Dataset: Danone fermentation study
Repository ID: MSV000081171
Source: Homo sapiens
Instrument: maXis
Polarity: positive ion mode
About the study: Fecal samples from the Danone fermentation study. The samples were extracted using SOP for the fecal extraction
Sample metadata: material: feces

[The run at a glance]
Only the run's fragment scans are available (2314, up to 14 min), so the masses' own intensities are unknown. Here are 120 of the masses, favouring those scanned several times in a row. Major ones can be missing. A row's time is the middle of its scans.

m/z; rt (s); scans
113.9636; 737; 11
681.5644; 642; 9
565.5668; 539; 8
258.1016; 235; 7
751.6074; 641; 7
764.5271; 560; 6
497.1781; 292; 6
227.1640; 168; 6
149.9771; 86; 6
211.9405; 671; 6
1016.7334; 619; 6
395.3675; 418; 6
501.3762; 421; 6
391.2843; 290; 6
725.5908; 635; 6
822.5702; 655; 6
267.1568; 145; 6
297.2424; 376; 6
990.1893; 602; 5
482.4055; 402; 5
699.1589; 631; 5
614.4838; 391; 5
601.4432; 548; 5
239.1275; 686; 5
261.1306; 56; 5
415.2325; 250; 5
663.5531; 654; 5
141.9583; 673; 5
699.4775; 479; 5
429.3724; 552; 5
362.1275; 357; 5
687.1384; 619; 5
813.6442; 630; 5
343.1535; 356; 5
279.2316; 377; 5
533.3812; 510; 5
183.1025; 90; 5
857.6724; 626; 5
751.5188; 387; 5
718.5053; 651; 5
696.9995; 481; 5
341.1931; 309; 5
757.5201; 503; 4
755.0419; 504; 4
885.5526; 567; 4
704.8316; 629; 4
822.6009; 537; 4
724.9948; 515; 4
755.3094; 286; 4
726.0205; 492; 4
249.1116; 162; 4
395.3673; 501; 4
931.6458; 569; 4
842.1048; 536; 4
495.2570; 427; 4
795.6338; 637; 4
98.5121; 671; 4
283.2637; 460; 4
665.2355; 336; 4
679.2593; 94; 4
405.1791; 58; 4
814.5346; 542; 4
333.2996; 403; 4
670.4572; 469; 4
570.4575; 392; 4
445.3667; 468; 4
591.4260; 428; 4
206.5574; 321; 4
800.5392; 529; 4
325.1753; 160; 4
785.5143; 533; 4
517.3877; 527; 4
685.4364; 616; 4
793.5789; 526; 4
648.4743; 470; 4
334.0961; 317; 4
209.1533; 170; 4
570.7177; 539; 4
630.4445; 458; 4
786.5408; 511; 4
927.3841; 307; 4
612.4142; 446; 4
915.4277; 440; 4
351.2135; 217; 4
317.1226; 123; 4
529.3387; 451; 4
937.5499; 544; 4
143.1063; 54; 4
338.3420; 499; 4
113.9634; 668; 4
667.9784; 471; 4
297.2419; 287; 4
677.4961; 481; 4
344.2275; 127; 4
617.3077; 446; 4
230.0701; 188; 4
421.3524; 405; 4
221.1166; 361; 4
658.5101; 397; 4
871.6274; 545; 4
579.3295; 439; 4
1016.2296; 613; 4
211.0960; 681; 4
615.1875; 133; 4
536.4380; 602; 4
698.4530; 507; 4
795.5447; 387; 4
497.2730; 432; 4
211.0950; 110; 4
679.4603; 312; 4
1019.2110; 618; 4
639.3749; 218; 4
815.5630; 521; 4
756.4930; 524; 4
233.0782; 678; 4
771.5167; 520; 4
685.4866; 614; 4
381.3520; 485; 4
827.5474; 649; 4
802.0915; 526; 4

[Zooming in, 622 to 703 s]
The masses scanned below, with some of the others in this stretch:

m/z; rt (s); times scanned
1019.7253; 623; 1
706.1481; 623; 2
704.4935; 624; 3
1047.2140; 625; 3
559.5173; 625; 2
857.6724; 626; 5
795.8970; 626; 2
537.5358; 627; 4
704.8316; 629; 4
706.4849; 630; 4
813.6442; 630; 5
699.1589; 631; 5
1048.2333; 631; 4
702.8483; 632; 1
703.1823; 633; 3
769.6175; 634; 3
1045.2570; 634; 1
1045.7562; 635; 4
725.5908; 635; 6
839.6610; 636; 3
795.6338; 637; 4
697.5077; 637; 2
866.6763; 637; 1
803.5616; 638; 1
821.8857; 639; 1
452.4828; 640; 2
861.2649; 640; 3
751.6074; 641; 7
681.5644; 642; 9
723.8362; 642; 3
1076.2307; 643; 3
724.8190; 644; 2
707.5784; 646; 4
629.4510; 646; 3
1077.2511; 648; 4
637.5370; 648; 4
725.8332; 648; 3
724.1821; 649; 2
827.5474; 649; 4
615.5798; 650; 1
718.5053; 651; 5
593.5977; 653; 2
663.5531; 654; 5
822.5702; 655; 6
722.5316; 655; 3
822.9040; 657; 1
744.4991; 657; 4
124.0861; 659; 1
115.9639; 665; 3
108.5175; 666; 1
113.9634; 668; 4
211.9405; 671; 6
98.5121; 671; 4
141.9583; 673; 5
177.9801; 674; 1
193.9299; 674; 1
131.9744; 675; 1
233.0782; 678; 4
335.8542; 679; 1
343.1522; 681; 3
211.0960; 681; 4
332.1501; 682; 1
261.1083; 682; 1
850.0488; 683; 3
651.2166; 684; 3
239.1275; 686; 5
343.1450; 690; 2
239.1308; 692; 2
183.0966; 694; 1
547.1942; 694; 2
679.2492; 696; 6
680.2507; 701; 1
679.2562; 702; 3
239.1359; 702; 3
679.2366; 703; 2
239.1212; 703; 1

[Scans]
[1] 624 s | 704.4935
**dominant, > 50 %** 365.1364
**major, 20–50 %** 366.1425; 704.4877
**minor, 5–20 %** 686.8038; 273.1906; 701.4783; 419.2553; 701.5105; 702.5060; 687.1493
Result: No formula scored well. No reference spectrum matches.

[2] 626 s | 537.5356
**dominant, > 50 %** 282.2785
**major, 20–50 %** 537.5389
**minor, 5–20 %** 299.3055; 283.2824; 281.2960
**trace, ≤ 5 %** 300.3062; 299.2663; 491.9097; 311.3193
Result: [M+H]+ of C34H68N2O2; a weak lead is N-[2-(hexadecanoylamino)ethyl]hexadecanamide, CCCCCCCCCCCCCCCC(=O)NCCNC(=O)CCCCCCCCCCCCCCC or something close to it. Class: Fatty Acyls.
Peaks:
m/z 537.5389 C34H69N2O2+ (precursor)
m/z 299.3055 C18H39N2O+
m/z 282.2785 C18H36NO+
m/z 281.2960 C18H37N2+

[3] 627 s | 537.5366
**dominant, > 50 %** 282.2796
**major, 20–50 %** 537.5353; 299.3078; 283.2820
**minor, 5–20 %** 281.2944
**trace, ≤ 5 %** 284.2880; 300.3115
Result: [M+H]+ of C34H68N2O2; a weak lead is N-[2-(hexadecanoylamino)ethyl]hexadecanamide, CCCCCCCCCCCCCCCC(=O)NCCNC(=O)CCCCCCCCCCCCCCC or something close to it. Class: Fatty Acyls.
Peaks:
m/z 537.5353 C34H69N2O2+ (precursor)
m/z 282.2796 C18H36NO+
m/z 281.2944 C18H37N2+

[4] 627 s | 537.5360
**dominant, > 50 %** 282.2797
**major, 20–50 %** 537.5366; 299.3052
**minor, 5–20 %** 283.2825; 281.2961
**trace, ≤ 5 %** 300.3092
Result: [M+H]+ of C34H68N2O2; a weak lead is N-[2-(hexadecanoylamino)ethyl]hexadecanamide, CCCCCCCCCCCCCCCC(=O)NCCNC(=O)CCCCCCCCCCCCCCC or something close to it. Class: Fatty Acyls.
Peaks:
m/z 537.5366 C34H69N2O2+ (precursor)
m/z 299.3052 C18H39N2O+
m/z 282.2797 C18H36NO+
m/z 281.2961 C18H37N2+

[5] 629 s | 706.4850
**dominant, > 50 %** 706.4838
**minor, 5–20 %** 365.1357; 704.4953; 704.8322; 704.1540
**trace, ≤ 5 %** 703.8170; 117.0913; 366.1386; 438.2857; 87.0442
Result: Fragments with one fitting formula: 117.0913 C6H13O2+, 87.0442 C4H7O2+. No formula scored well. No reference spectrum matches.

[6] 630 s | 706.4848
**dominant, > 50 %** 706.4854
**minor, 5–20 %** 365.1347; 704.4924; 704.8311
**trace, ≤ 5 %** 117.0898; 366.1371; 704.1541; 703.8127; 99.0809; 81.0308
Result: Fragments with one fitting formula: 99.0809 C6H11O+. No formula scored well. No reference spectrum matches.

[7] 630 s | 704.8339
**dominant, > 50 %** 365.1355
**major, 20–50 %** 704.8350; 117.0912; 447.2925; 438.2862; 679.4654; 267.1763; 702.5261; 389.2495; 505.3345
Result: Fragments with one fitting formula: 117.0912 C6H13O2+. No formula scored well. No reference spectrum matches.

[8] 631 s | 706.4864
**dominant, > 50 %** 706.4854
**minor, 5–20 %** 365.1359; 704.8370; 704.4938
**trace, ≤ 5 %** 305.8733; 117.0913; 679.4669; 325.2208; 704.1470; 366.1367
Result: Fragments with one fitting formula: 117.0913 C6H13O2+. No formula scored well. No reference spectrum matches.

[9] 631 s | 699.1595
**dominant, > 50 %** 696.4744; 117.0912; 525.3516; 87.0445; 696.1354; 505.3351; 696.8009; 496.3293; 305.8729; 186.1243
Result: Fragments with one fitting formula: 117.0912 C6H13O2+, 87.0445 C4H7O2+. No formula scored well. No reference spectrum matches.

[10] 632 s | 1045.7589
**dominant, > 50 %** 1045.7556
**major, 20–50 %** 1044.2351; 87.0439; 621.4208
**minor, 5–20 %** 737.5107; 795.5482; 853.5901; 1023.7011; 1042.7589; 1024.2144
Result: Fragments with one fitting formula: 87.0439 C4H7O2+. No formula scored well. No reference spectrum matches.

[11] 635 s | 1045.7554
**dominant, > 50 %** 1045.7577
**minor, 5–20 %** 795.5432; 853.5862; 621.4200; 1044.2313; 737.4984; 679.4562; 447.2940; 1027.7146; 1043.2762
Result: No formula scored well. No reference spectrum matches.

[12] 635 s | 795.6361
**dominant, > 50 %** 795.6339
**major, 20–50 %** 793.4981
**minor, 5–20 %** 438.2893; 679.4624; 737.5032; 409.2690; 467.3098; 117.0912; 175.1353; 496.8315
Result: Fragments with one fitting formula: 117.0912 C6H13O2+. No formula scored well. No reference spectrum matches.

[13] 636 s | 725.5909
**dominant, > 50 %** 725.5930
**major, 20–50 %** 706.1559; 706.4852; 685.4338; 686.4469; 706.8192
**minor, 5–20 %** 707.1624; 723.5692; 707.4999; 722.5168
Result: No formula scored well. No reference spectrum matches.

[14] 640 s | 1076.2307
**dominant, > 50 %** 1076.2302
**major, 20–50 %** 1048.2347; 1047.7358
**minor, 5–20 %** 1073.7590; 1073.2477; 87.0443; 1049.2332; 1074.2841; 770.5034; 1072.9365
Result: Neutral losses: CO to 1048.2347. Fragments with one fitting formula: 87.0443 C4H7O2+. No formula scored well. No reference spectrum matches.

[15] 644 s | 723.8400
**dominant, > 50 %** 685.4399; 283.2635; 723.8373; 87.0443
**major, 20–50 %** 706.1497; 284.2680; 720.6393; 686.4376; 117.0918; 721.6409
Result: Fragments with one fitting formula: 117.0918 C6H13O2+, 87.0443 C4H7O2+. No formula scored well. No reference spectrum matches.

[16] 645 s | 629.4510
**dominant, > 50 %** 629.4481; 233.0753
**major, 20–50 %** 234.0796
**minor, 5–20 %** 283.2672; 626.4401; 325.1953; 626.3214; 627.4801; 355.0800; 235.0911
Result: Ion formula probably C37H61N2O6+. A better scan would help confirm this.
Peaks:
m/z 629.4481 C37H61N2O6+ (precursor)
m/z 325.1953 C25H25+
m/z 235.0911 C8H15N2O6+
m/z 233.0753 C8H13N2O6+

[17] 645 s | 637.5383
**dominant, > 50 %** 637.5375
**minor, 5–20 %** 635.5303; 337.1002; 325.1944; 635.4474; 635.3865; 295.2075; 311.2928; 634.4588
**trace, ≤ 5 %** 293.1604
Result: Reads as inorganic or metal-containing ion. A better scan would help confirm this.

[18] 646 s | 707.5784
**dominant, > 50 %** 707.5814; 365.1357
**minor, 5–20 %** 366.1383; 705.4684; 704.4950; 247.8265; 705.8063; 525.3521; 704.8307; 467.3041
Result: No formula scored well. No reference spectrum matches.

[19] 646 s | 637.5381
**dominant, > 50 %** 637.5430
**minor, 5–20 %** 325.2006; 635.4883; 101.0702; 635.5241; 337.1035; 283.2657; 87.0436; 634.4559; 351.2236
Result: Reads as inorganic or metal-containing ion. A better scan would help confirm this.

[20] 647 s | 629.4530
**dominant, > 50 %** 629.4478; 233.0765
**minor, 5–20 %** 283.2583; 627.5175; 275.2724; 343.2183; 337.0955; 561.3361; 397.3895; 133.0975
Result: Ion formula probably C37H61N2O6+. A better scan would help confirm this.
Peaks:
m/z 629.4478 C37H61N2O6+ (precursor)
m/z 343.2183 C24H27N2+
m/z 275.2724 C20H35+
m/z 233.0765 C8H13N2O6+
m/z 133.0975 C5H13N2O2+

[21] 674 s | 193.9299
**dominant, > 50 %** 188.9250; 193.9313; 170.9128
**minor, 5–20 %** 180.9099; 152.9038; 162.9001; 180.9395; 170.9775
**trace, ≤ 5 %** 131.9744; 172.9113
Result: Reads as inorganic or metal-containing ion.

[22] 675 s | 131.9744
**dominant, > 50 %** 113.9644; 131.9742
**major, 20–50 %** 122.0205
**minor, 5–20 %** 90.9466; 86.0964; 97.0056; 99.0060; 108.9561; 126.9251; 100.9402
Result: Reads as inorganic or metal-containing ion.

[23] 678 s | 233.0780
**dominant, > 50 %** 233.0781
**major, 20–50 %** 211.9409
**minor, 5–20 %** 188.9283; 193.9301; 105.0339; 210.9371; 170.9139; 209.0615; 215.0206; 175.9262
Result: The ion is C11H14NaO4+. Another ion of the same compound would help confirm this.

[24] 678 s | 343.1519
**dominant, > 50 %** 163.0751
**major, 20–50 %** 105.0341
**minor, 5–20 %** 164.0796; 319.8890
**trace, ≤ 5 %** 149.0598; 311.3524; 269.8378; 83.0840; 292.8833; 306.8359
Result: [M+H]+ of C20H22O5; a weak lead is Di(propylene glycol) dibenzoate, CC(COCC(C)OC(=O)c1ccccc1)OC(=O)c1ccccc1 or something close to it. A better scan would help confirm this.
Peaks:
m/z 163.0751 C10H11O2+
m/z 149.0598 C9H9O2+
m/z 105.0341 C7H5O+
Chance of each structure for C20H22O5 [M+H]+:
Di(propylene glycol) dibenzoate, CC(COCC(C)OC(=O)c1ccccc1)OC(=O)c1ccccc1: 0.47
2-(2-benzoyloxypropoxy)propyl benzoate, CC(COC(=O)c1ccccc1)OCC(C)OC(=O)c1ccccc1: 0.07
3-(3-benzoyloxypropoxy)propyl benzoate, O=C(OCCCOCCCOC(=O)c1ccccc1)c1ccccc1: 0.05
none of these: 0.41

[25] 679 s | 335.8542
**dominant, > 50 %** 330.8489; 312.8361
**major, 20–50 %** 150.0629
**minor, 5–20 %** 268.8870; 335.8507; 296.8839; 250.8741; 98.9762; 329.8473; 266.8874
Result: Reads as inorganic or metal-containing ion.

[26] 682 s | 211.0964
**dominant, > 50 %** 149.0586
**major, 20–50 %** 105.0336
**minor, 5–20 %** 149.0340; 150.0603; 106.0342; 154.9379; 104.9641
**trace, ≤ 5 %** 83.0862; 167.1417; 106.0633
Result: Likely 2-(2-Hydroxyethoxy)ethyl benzoate, O=C(OCCOCCO)c1ccccc1 (C11H14O4, [M+H]+). Class: Benzene and substituted derivatives. A better scan would help confirm this.
Peaks:
m/z 149.0586 C9H9O2+ (loss of C2H6O2)
m/z 105.0336 C7H5O+ benzoyl
m/z 83.0862 C6H11+
Chance of each structure for C11H14O4 [M+H]+:
2-(2-Hydroxyethoxy)ethyl benzoate, O=C(OCCOCCO)c1ccccc1: 0.77
none of these: 0.23

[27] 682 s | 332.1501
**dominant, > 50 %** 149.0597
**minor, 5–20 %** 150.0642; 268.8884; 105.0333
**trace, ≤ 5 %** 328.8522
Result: Likely Diethylene glycol dibenzoate, O=C(OCCOCCOC(=O)c1ccccc1)c1ccccc1 (C18H18O5, [M+NH4]+). A better scan would help confirm this.
Peaks:
m/z 149.0597 C9H9O2+
m/z 105.0333 C7H5O+ benzoyl
Chance of each structure for C18H18O5 [M+NH4]+:
Diethylene glycol dibenzoate, O=C(OCCOCCOC(=O)c1ccccc1)c1ccccc1: 0.73
none of these: 0.27

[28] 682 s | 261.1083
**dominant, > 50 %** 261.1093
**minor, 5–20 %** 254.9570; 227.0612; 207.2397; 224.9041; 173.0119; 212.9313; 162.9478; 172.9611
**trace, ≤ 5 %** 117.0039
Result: Ion formula probably C13H18NaO4+. Another ion of the same compound would help confirm this.

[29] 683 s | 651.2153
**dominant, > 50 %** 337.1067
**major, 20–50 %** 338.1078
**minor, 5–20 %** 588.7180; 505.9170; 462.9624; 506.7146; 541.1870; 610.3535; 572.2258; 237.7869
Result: Ion formula probably C36H36NaO10+. A better scan would help confirm this.
Peaks:
m/z 541.1870 C32H29O8+
m/z 337.1067 C20H17O5+

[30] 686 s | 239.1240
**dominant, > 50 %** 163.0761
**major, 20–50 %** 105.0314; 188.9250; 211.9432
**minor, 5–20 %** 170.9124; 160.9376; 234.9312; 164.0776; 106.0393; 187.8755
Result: Ion formula probably C11H20NaO4+. A better scan would help confirm this.

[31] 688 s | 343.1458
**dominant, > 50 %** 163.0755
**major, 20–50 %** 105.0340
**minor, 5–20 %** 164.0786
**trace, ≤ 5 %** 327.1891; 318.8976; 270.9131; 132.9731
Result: Ion formula probably C19H23N2O2S+. A better scan would help confirm this.
Peaks:
m/z 163.0755 C10H11O2+
m/z 105.0340 C7H5O+

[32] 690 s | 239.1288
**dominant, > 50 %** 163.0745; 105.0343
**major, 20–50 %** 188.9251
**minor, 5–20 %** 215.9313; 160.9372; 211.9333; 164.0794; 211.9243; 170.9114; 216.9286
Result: C13H19O4+; most likely C13H18O4 as [M+H]+. No structure assigned. A better scan would help confirm this.
Peaks:
m/z 163.0745 C10H11O2+ (loss of C3H8O2)
m/z 105.0343 C7H5O+
Chance of each structure for C13H18O4 [M+H]+:
1-(2-hydroxypropoxy)propan-2-yl benzoate, CC(O)COCC(C)OC(=O)c1ccccc1: 0.26
1-(1-hydroxypropan-2-yloxy)propan-2-yl benzoate, CC(CO)OCC(C)OC(=O)c1ccccc1: 0.06
none of these: 0.68

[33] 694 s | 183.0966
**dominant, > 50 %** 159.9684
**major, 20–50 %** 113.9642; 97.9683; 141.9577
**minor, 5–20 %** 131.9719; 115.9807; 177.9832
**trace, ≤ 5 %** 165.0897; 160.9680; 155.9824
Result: Reads as inorganic or metal-containing ion.

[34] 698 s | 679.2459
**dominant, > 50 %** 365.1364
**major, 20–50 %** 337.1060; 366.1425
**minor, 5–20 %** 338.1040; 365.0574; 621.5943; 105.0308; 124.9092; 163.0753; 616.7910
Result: Ion formula probably C35H35N8O5S+.
Chance of each structure for C35H34N8O5S [M+H]+:
[C-]#[N+]C(=Cc1cc2c(s1)-c1ccc(N(C)CCOC(=O)NCc3ccc(COc4nc(N)nc5nc[nH]c45)cc3)cc1C2(C)C)C(=O)OC: 0.19
COC(=O)C(C#N)=Cc1cc2c(s1)-c1ccc(N(C)CCOC(=O)NCc3ccc(COc4nc(N)nc5nc[nH]c45)cc3)cc1C2(C)C: 0.08
none of these: 0.73

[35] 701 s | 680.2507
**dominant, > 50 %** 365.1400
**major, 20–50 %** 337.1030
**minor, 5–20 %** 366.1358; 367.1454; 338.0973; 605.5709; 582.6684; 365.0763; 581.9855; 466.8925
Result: Ion formula probably C35H35N8O5S+. What was isolated is the M+1 isotope of that ion.

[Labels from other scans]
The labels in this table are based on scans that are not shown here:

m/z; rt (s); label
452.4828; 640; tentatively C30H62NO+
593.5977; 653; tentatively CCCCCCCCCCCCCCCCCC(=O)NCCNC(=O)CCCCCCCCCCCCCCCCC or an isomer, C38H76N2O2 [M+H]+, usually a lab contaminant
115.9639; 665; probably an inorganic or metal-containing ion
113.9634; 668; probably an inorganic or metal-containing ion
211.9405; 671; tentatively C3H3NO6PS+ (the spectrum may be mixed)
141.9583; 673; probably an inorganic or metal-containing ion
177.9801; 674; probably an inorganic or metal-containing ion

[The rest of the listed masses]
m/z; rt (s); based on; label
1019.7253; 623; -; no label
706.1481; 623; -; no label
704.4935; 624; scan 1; no label
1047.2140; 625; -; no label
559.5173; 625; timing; probably [M+Na]+ of the molecule that gives 537.5358 (tentatively N-[2-(hexadecanoylamino)ethyl]hexadecanamide or an isomer), usually a lab contaminant
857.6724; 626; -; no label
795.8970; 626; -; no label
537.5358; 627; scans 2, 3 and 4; tentatively N-[2-(hexadecanoylamino)ethyl]hexadecanamide or an isomer, C34H68N2O2 [M+H]+, usually a lab contaminant
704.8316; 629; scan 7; no label
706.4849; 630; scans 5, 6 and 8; no label
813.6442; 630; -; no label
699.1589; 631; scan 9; no label
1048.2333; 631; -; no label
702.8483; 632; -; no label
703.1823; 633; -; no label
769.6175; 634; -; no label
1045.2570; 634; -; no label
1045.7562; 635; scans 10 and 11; no label
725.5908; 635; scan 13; no label
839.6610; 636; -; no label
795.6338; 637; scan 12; no label
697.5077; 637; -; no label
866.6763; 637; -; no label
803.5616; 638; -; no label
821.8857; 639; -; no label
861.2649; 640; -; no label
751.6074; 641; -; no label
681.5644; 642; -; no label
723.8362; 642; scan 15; no label
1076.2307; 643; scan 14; no label
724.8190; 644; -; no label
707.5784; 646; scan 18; no label
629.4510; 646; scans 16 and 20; tentatively C37H61N2O6+
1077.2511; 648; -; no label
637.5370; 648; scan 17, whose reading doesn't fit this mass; no label
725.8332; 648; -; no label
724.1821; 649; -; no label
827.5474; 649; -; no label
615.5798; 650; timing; probably [M+Na]+ of the molecule that gives 593.5977 (C38H76N2O2), usually a lab contaminant
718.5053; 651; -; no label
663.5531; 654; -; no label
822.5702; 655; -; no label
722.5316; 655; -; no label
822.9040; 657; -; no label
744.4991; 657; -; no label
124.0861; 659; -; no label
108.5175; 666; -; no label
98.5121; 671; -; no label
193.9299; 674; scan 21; probably an inorganic or metal-containing ion
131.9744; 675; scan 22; probably an inorganic or metal-containing ion
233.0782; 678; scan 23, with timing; probably [M+Na]+ of the molecule that gives 211.0960 (likely 2-(2-Hydroxyethoxy)ethyl benzoate), usually a lab contaminant
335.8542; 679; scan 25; probably an inorganic or metal-containing ion
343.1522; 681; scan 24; tentatively Di(propylene glycol) dibenzoate or an isomer, C20H22O5 [M+H]+, usually a lab contaminant
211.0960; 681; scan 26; likely 2-(2-Hydroxyethoxy)ethyl benzoate, C11H14O4 [M+H]+, usually a lab contaminant
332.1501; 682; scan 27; likely Diethylene glycol dibenzoate, C18H18O5 [M+NH4]+, usually a lab contaminant
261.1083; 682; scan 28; tentatively C13H18NaO4+
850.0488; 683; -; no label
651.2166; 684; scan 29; tentatively C36H36NaO10+
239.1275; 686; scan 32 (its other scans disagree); probably C13H18O4 [M+H]+
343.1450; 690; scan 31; tentatively C19H23N2O2S+
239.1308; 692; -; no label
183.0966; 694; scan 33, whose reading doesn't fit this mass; no label
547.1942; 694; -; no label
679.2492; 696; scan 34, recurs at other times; tentatively C35H35N8O5S+ (perhaps background, or a peak's tail)
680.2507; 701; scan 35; perhaps an isotope peak of C35H35N8O5S+
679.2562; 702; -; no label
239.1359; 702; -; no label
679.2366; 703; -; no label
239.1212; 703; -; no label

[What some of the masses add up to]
- At 627 s, 2 masses probably come from one molecule, tentatively N-[2-(hexadecanoylamino)ethyl]hexadecanamide or an isomer (C34H68N2O2), usually a lab contaminant: 537.5358 [M+H]+ and 559.5173 [M+Na]+.
- At 653 s, 2 masses probably come from one molecule, tentatively CCCCCCCCCCCCCCCCCC(=O)NCCNC(=O)CCCCCCCCCCCCCCCCC or an isomer (C38H76N2O2), usually a lab contaminant: 593.5977 [M+H]+ and 615.5798 [M+Na]+.
- At 681 s, 2 masses probably come from one molecule, likely 2-(2-Hydroxyethoxy)ethyl benzoate (C11H14O4), usually a lab contaminant: 211.0960 [M+H]+ and 233.0782 [M+Na]+.